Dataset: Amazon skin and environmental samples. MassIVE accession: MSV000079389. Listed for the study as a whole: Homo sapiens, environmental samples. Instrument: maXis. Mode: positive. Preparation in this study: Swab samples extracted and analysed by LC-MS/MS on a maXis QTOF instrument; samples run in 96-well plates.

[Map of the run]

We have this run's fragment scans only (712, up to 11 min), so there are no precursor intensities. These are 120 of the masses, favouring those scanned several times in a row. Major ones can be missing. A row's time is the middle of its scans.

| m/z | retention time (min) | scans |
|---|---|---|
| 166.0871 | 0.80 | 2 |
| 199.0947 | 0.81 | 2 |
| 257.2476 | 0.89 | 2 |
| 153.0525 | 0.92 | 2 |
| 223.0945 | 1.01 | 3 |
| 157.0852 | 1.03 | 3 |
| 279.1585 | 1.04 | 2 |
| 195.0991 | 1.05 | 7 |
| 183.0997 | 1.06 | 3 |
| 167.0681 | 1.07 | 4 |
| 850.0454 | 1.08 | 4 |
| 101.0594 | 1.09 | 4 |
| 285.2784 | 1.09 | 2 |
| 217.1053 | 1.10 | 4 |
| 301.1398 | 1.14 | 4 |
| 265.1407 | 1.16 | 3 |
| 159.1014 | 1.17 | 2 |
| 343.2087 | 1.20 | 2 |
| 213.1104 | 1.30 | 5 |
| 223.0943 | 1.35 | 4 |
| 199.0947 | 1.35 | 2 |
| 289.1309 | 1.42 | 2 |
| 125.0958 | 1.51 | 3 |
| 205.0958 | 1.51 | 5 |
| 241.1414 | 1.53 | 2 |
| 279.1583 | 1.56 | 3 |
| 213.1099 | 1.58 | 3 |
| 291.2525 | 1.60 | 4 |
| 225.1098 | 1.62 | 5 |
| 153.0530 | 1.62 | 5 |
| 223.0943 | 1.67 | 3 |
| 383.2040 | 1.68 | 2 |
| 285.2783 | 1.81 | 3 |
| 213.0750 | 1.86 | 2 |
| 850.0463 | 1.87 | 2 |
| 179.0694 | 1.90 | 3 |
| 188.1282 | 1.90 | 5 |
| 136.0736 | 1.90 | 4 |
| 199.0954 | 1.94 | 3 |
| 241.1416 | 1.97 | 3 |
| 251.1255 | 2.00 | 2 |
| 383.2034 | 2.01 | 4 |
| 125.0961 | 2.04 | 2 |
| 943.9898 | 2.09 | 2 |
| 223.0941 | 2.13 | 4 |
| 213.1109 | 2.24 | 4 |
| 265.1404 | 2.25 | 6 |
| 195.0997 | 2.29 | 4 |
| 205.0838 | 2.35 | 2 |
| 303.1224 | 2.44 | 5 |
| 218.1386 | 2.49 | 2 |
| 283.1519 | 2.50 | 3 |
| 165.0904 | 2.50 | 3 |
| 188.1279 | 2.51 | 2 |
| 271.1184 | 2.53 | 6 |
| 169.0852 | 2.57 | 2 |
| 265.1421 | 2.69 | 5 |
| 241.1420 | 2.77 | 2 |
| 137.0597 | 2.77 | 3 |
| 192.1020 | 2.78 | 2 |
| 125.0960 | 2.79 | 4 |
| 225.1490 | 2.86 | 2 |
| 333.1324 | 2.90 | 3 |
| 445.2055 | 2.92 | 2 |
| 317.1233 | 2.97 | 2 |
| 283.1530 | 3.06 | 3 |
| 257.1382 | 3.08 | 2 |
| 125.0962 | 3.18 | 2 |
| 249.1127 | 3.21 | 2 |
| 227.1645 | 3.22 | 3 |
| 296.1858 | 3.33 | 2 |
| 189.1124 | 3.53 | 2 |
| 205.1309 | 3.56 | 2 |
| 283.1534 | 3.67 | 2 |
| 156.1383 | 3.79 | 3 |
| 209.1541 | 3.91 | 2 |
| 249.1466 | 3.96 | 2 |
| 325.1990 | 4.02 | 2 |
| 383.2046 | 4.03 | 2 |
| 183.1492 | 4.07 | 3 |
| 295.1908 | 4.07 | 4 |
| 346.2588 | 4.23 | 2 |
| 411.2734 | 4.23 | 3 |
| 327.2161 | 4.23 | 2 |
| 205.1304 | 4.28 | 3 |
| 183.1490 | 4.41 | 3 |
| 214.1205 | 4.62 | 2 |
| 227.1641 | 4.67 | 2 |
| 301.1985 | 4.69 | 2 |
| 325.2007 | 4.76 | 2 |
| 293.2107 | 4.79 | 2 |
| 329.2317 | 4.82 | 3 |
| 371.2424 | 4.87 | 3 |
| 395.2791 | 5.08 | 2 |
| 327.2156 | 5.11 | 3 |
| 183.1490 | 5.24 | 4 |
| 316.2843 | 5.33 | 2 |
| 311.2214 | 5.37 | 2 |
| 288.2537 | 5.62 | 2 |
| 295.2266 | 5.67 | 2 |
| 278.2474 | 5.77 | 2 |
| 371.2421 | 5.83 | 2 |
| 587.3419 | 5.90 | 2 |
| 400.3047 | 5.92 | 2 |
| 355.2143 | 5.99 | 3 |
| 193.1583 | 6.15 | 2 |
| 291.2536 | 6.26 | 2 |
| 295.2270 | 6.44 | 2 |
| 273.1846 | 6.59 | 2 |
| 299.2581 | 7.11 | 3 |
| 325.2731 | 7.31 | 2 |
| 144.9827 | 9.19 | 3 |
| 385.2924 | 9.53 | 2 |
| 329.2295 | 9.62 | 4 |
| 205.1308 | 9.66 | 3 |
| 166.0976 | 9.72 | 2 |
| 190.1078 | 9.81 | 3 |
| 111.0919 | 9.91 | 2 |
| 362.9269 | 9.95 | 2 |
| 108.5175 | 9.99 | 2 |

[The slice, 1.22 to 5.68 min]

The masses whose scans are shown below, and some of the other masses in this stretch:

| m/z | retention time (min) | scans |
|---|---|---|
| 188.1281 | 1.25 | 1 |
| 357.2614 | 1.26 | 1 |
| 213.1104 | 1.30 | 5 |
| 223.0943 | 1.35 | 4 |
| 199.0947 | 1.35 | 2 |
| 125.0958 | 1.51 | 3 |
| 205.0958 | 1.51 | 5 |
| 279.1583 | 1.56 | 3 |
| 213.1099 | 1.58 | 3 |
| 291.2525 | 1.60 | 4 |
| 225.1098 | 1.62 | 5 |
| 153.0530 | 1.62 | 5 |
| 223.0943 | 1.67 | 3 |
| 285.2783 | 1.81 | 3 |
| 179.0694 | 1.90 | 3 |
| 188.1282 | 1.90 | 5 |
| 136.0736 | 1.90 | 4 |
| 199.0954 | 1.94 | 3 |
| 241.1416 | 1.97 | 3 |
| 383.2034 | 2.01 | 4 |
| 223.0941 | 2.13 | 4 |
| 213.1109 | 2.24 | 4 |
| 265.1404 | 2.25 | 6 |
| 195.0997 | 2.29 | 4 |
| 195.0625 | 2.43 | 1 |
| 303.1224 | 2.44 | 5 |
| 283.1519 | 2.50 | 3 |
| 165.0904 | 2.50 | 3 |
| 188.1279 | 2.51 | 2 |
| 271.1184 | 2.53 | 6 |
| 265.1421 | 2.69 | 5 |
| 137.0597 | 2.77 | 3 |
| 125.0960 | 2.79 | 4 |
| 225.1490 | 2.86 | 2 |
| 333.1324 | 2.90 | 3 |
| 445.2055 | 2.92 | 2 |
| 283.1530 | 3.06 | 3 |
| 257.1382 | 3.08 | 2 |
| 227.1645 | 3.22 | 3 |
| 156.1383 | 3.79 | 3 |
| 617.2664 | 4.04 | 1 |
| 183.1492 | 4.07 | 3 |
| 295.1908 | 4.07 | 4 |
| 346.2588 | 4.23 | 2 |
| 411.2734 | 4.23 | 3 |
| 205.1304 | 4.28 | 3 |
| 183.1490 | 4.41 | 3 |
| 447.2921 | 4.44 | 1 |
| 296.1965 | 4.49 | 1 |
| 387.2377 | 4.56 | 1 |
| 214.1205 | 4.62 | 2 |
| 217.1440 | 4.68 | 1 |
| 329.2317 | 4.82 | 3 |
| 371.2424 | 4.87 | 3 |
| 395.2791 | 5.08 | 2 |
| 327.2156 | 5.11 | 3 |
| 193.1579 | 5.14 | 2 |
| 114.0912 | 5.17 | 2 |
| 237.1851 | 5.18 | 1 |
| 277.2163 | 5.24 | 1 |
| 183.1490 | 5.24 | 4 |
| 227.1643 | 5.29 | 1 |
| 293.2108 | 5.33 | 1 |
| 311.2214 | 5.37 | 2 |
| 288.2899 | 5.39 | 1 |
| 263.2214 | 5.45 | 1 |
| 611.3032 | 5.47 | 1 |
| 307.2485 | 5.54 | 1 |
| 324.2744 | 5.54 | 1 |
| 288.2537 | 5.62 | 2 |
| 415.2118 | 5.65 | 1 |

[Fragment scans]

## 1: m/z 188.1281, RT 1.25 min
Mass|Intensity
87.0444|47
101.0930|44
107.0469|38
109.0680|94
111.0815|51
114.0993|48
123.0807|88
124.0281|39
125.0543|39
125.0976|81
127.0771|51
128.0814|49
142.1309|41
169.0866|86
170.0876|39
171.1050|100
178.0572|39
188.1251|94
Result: Ion formula C9H18NO3+; adduct and structure open. Much of the strong signal is not assigned to this ion.

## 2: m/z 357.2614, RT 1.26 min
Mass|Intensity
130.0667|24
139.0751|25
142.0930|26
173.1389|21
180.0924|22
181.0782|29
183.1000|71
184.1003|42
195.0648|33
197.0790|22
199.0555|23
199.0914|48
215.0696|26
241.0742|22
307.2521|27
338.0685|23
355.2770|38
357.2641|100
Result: Small ions: 173.1389 C7H17N4O+.

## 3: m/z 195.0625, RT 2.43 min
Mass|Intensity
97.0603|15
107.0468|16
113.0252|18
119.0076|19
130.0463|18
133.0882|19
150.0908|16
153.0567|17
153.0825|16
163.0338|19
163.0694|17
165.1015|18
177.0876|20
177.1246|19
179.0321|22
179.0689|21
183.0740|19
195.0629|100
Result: Best ion formula, uncertain: C8H12NaO4+. This scan alone may not settle the call. Much of the strong signal is not assigned to this ion.

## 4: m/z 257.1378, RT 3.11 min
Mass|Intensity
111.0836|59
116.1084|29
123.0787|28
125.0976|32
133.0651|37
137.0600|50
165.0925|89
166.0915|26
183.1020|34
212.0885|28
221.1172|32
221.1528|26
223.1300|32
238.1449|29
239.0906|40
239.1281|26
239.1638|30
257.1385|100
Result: Best ion formula, uncertain: C13H21O5+.

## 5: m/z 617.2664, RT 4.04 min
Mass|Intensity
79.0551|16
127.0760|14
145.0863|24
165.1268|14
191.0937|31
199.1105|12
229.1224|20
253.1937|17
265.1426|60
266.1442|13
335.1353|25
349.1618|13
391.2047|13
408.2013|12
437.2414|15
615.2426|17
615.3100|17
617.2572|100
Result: Small ions: 145.0863 C7H13O3+, 127.0760 C7H11O2+, 79.0551 C6H7+.

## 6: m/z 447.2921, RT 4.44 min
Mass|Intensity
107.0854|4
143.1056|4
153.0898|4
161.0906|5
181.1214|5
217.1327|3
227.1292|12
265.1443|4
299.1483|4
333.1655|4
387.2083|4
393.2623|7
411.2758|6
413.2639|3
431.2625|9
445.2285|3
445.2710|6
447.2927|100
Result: Small ions: 107.0854 C8H11+.

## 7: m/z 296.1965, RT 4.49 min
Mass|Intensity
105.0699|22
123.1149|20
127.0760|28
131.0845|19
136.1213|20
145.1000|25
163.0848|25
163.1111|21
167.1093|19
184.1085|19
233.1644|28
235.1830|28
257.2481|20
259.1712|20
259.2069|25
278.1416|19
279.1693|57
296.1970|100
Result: Neutral losses: NH3 to 279.1693. Small ions: 127.0760 C7H11O2+, 105.0699 C8H9+.

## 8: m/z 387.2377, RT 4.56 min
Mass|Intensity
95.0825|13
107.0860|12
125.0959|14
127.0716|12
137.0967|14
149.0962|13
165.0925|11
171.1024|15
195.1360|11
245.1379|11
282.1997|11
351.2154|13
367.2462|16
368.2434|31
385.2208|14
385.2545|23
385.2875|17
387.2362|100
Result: Best ion formula, uncertain: C20H35O7+.

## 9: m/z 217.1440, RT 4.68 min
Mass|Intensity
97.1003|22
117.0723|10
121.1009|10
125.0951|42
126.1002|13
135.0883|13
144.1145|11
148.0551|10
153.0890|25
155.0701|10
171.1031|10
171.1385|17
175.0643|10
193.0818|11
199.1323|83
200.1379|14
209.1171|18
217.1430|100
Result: C11H21O4+; most likely C11H20O4 as [M+H]+. No structure assigned. Estimated probability 0.75.
Peak formulas, by exact mass:
- 217.1430: C11H21O4+ precursor
- 199.1323: C11H19O3+
- 171.1385: C10H19O2+
- 155.0701: C8H11O3+
- 125.0951: C8H13O+
- 121.1009: C9H13+
- 97.1003: C7H13+
Structure candidates for C11H20O4 [M+H]+, most likely first:
- azelaic acid monoethyl ester, CCOC(=O)CCCCCCCC(=O)O: 15%
- other: 85%

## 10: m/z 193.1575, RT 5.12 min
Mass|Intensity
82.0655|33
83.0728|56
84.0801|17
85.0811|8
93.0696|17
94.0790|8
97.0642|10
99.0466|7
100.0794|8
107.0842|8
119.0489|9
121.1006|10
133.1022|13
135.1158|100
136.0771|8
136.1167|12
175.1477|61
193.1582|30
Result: Neutral losses: H2O to 175.1477. Small ions: 133.1022 C10H13+, 121.1006 C9H13+, 93.0696 C7H9+.

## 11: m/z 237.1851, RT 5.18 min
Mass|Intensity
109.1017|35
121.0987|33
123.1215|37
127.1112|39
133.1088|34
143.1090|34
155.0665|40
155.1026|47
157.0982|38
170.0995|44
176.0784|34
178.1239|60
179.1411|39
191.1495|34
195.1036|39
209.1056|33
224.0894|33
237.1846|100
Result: Ion formula C15H25O2+; adduct and structure open. Much of the strong signal is not assigned to this ion.

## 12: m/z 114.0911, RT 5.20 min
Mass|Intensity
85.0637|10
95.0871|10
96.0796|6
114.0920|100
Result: Best ion formula, uncertain: C6H12NO+. This scan alone may not settle the call.

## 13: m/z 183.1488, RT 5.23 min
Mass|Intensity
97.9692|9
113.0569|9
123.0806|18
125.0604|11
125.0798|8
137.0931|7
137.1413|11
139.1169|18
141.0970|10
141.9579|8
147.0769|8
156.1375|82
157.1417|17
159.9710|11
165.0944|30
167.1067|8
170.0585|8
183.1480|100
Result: Best ion formula, uncertain: C10H19N2O+. This scan alone may not settle the call.

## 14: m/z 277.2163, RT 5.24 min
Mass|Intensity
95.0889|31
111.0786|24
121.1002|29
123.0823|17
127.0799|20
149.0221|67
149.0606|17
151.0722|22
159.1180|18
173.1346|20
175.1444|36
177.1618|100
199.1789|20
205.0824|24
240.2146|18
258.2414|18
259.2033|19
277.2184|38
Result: Best ion formula, uncertain: C18H29O2+. Much of the strong signal is not assigned to this ion.

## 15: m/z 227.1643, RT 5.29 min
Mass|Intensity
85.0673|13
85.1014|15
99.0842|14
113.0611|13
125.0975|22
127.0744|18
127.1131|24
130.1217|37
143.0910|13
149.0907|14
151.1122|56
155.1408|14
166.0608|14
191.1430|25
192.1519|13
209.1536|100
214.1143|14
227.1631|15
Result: Ion formula C13H23O3+; adduct and structure open.

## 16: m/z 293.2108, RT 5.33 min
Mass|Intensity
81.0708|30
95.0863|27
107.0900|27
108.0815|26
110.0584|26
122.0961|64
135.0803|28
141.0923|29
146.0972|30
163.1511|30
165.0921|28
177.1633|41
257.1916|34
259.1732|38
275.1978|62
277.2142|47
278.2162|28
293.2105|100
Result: Best ion formula, uncertain: C18H29O3+. Much of the strong signal is not assigned to this ion.

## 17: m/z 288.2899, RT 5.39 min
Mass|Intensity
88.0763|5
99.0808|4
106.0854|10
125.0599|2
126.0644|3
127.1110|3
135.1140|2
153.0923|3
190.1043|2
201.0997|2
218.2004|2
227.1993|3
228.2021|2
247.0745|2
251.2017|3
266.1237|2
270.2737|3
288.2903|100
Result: Ion formula C17H38NO2+; adduct and structure open.

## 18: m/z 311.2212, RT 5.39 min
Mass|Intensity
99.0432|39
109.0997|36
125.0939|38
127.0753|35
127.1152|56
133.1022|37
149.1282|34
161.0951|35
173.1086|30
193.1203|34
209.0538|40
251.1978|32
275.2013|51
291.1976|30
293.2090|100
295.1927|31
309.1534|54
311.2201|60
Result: Best ion formula, uncertain: C18H31O4+. This scan alone may not settle the call.

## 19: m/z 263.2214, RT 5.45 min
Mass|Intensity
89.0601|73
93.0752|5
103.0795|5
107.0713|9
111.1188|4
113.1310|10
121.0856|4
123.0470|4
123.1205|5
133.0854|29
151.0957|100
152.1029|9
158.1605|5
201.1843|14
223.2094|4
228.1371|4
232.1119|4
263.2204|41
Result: C14H31O4+; most likely C14H30O4 as [M+H]+. No structure assigned. Estimated probability 0.95. Class: Organooxygen compounds.
Peak formulas, by exact mass:
- 263.2204: C14H31O4+ precursor
- 201.1843: C12H25O2+
- 151.0957: C6H15O4+
- 107.0713: C4H11O3+
Structure candidates for C14H30O4 [M+H]+, most likely first:
- 2-[2-(2-octoxyethoxy)ethoxy]ethanol, CCCCCCCCOCCOCCOCCO: 50%
- 2-[2-[2-(2-ethylhexoxy)ethoxy]ethoxy]ethanol, CCCCC(CC)COCCOCCOCCO: 4%
- other: 46%

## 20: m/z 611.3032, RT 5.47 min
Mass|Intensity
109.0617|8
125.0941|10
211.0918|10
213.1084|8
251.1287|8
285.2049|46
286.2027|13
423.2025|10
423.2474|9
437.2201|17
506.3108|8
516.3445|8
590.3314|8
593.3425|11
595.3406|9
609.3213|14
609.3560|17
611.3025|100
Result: Best ion formula, uncertain: C29H48NaO12+. This ion alone may not settle the call.

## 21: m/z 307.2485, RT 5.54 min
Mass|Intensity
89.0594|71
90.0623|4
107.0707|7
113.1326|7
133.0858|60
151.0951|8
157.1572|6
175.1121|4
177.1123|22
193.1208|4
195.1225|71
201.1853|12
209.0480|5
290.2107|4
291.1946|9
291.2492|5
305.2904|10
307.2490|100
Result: Tentatively CCCCCCCCOCCOCCOCCOCCO (C16H34O5, [M+H]+). Estimated probability 0.55.
Peak formulas, by exact mass:
- 307.2490: C16H35O5+ precursor
- 201.1853: C12H25O2+
- 195.1225: C8H19O5+
- 177.1123: C8H17O4+
- 133.0858: C6H13O3+
- 113.1326: C8H17+
- 107.0707: C4H11O3+
- 89.0594: C4H9O2+
Structure candidates for C16H34O5 [M+H]+, most likely first:
- CCCCCCCCOCCOCCOCCOCCO: 55%
- other: 45%

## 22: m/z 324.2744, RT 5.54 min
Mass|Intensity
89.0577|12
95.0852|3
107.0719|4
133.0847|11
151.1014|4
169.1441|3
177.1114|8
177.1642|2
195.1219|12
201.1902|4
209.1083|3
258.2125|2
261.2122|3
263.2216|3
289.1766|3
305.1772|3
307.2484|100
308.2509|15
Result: Elutes with scan 21, and together they fit one molecule, C16H34O5, as [M+H]+ there and [M+NH4]+ here. So this ion is probably C16H38NO5+.
Peak formulas, by exact mass:
- 307.2484: C16H35O5+
- 195.1219: C8H19O5+
- 177.1114: C8H17O4+
Structure candidates for C16H34O5 [M+NH4]+, most likely first:
- CCCCCCCCOCCOCCOCCOCCO: 40%
- other: 60%

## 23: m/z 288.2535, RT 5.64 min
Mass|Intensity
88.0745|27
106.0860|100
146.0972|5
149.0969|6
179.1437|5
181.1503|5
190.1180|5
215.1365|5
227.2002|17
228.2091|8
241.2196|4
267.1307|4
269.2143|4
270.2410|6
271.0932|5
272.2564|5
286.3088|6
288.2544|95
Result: Tentatively Lauryl diethanolamide, CCCCCCCCCCCC(=O)N(CCO)CCO or a related isomer (C16H33NO3, [M+H]+). Estimated probability 0.56.
Peak formulas, by exact mass:
- 288.2544: C16H34NO3+ precursor
- 227.2002: C14H27O2+
- 149.0969: C10H13O+
- 106.0860: C4H12NO2+

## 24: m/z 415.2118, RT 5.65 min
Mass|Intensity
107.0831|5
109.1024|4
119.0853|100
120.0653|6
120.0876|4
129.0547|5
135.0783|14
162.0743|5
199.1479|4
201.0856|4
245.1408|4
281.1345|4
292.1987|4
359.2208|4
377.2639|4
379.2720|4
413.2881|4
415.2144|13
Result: Best ion formula, uncertain: C22H32NaO6+. Estimated probability 0.57.
Peak formulas, by exact mass:
- 135.0783: C7H12NaO+
- 129.0547: C6H9O3+
- 119.0853: C9H11+

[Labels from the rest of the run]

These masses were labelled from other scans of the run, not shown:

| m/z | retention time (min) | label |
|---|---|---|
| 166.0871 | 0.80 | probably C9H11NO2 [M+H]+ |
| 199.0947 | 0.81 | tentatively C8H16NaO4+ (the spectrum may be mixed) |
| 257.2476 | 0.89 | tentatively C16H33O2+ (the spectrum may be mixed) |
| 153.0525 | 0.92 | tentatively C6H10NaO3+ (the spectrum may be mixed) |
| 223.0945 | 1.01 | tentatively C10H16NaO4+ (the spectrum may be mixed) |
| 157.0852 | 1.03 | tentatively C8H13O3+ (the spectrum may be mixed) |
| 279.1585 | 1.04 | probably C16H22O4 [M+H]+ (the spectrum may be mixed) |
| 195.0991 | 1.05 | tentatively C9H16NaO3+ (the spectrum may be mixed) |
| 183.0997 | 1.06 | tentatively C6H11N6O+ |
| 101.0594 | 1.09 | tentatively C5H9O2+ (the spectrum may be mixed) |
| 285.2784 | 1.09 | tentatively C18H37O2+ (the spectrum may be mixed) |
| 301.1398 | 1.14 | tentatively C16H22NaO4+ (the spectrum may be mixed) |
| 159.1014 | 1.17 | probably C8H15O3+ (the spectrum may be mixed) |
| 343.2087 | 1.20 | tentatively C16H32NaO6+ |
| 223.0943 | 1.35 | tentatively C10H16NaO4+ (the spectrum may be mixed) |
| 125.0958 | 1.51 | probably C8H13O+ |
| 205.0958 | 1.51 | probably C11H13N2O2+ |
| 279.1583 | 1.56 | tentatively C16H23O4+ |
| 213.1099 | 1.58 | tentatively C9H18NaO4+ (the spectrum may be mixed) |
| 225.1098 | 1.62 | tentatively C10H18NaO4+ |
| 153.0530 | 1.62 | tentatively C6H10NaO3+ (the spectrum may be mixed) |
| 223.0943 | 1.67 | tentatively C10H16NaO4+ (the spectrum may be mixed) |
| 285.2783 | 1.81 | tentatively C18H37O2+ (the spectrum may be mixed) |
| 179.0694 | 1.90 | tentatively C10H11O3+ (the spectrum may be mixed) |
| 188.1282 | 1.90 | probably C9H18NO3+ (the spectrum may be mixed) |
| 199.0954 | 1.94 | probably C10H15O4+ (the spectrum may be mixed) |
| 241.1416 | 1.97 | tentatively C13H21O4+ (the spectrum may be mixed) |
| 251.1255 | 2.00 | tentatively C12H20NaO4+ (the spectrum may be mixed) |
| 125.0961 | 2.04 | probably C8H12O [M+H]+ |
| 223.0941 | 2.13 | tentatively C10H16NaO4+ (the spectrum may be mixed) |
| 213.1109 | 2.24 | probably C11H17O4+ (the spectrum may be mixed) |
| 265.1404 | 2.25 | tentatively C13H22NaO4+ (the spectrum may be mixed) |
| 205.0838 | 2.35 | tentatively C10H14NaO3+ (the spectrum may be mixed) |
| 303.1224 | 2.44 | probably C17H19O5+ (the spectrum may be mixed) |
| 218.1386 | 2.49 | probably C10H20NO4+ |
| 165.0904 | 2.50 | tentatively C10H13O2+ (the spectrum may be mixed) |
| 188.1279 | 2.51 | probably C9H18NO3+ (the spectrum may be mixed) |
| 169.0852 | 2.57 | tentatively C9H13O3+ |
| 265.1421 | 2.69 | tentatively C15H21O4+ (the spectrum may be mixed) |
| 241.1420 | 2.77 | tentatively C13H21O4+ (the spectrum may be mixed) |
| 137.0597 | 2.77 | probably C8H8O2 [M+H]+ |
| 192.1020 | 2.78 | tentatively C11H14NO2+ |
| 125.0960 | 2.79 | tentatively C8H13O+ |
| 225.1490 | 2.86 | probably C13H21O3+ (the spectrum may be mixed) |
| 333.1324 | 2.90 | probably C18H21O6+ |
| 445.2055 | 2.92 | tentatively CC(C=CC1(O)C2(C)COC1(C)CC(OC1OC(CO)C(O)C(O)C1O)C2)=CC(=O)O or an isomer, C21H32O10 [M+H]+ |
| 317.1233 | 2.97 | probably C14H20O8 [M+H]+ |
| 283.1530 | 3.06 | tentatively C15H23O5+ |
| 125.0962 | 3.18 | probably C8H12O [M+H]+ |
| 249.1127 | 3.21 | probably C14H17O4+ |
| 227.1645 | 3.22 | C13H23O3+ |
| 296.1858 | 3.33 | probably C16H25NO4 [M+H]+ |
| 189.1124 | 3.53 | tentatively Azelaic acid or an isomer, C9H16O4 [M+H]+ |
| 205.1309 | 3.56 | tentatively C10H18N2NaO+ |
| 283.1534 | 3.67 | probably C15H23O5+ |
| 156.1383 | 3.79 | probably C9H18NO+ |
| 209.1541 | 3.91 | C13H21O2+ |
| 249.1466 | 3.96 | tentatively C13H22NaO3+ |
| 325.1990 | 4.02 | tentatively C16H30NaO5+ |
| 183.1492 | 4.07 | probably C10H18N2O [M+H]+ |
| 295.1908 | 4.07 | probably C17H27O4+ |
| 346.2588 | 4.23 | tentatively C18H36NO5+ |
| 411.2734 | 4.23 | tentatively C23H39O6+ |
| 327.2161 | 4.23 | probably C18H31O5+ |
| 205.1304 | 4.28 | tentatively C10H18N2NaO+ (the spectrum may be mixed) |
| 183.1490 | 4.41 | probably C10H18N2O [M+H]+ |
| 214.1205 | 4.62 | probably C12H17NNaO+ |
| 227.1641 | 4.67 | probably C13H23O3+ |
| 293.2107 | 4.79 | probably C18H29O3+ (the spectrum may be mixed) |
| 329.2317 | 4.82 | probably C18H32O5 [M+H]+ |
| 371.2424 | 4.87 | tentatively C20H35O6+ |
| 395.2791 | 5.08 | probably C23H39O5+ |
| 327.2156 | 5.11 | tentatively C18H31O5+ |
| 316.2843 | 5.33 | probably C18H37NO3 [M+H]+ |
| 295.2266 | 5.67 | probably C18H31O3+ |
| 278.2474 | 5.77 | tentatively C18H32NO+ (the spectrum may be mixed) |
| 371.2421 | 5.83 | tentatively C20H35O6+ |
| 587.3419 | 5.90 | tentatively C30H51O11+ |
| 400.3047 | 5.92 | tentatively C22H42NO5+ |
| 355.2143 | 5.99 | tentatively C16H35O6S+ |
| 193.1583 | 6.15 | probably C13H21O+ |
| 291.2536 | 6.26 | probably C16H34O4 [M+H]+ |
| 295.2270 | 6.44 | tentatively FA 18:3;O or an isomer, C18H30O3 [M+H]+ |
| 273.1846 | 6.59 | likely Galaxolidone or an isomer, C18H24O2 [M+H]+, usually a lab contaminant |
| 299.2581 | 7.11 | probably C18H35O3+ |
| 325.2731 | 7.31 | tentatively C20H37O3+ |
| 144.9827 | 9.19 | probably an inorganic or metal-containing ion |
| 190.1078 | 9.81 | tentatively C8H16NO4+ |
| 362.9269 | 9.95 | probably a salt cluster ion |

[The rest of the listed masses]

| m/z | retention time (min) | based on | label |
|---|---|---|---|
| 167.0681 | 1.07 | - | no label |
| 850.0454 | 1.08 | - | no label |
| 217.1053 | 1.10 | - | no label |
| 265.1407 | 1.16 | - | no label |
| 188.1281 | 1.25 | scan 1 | probably C9H18NO3+ (the spectrum may be mixed) |
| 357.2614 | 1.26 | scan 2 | no label |
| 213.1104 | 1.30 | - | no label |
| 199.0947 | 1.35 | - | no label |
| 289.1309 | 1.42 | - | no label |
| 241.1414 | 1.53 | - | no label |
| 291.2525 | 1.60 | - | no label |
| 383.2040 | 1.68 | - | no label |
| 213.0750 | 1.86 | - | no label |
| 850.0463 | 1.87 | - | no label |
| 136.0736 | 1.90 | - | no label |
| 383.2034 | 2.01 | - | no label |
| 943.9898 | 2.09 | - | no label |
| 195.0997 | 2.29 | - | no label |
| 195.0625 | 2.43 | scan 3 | tentatively C8H12NaO4+ (the spectrum may be mixed) |
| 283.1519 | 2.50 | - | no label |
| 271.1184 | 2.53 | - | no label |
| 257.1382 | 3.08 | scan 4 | tentatively C13H21O5+ |
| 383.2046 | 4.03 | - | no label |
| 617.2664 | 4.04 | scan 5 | no label |
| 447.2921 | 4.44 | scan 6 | no label |
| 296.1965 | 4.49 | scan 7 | no label |
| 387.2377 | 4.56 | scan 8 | tentatively C20H35O7+ |
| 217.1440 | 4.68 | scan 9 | probably C11H20O4 [M+H]+ |
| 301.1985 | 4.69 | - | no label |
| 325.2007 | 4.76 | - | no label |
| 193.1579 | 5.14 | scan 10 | no label |
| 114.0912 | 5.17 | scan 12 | tentatively C6H12NO+ |
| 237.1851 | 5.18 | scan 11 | probably C15H25O2+ (the spectrum may be mixed) |
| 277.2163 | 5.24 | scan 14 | tentatively C18H29O2+ (the spectrum may be mixed) |
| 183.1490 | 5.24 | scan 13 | tentatively C10H19N2O+ |
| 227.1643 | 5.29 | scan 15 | probably C13H23O3+ |
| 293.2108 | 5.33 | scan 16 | tentatively C18H29O3+ (the spectrum may be mixed) |
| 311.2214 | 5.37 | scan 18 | tentatively C18H31O4+ |
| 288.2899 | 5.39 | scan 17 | probably C17H38NO2+ |
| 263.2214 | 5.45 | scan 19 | probably C14H30O4 [M+H]+ |
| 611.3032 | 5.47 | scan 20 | tentatively C29H48NaO12+ |
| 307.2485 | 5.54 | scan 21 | tentatively CCCCCCCCOCCOCCOCCOCCO, C16H34O5 [M+H]+, usually a lab contaminant |
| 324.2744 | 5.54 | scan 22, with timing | probably [M+NH4]+ of the molecule that gives 307.2485 (tentatively CCCCCCCCOCCOCCOCCOCCO), usually a lab contaminant |
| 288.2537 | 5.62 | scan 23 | tentatively Lauryl diethanolamide or an isomer, C16H33NO3 [M+H]+, usually a lab contaminant |
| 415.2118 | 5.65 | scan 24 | tentatively C22H32NaO6+ |
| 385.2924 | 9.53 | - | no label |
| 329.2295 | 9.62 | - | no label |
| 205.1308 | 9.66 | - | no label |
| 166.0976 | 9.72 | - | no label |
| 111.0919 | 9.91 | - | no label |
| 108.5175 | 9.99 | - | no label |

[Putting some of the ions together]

- At 5.54 min, 2 masses probably come from one molecule, tentatively CCCCCCCCOCCOCCOCCOCCO (C16H34O5), usually a lab contaminant: 307.2485 [M+H]+ and 324.2744 [M+NH4]+.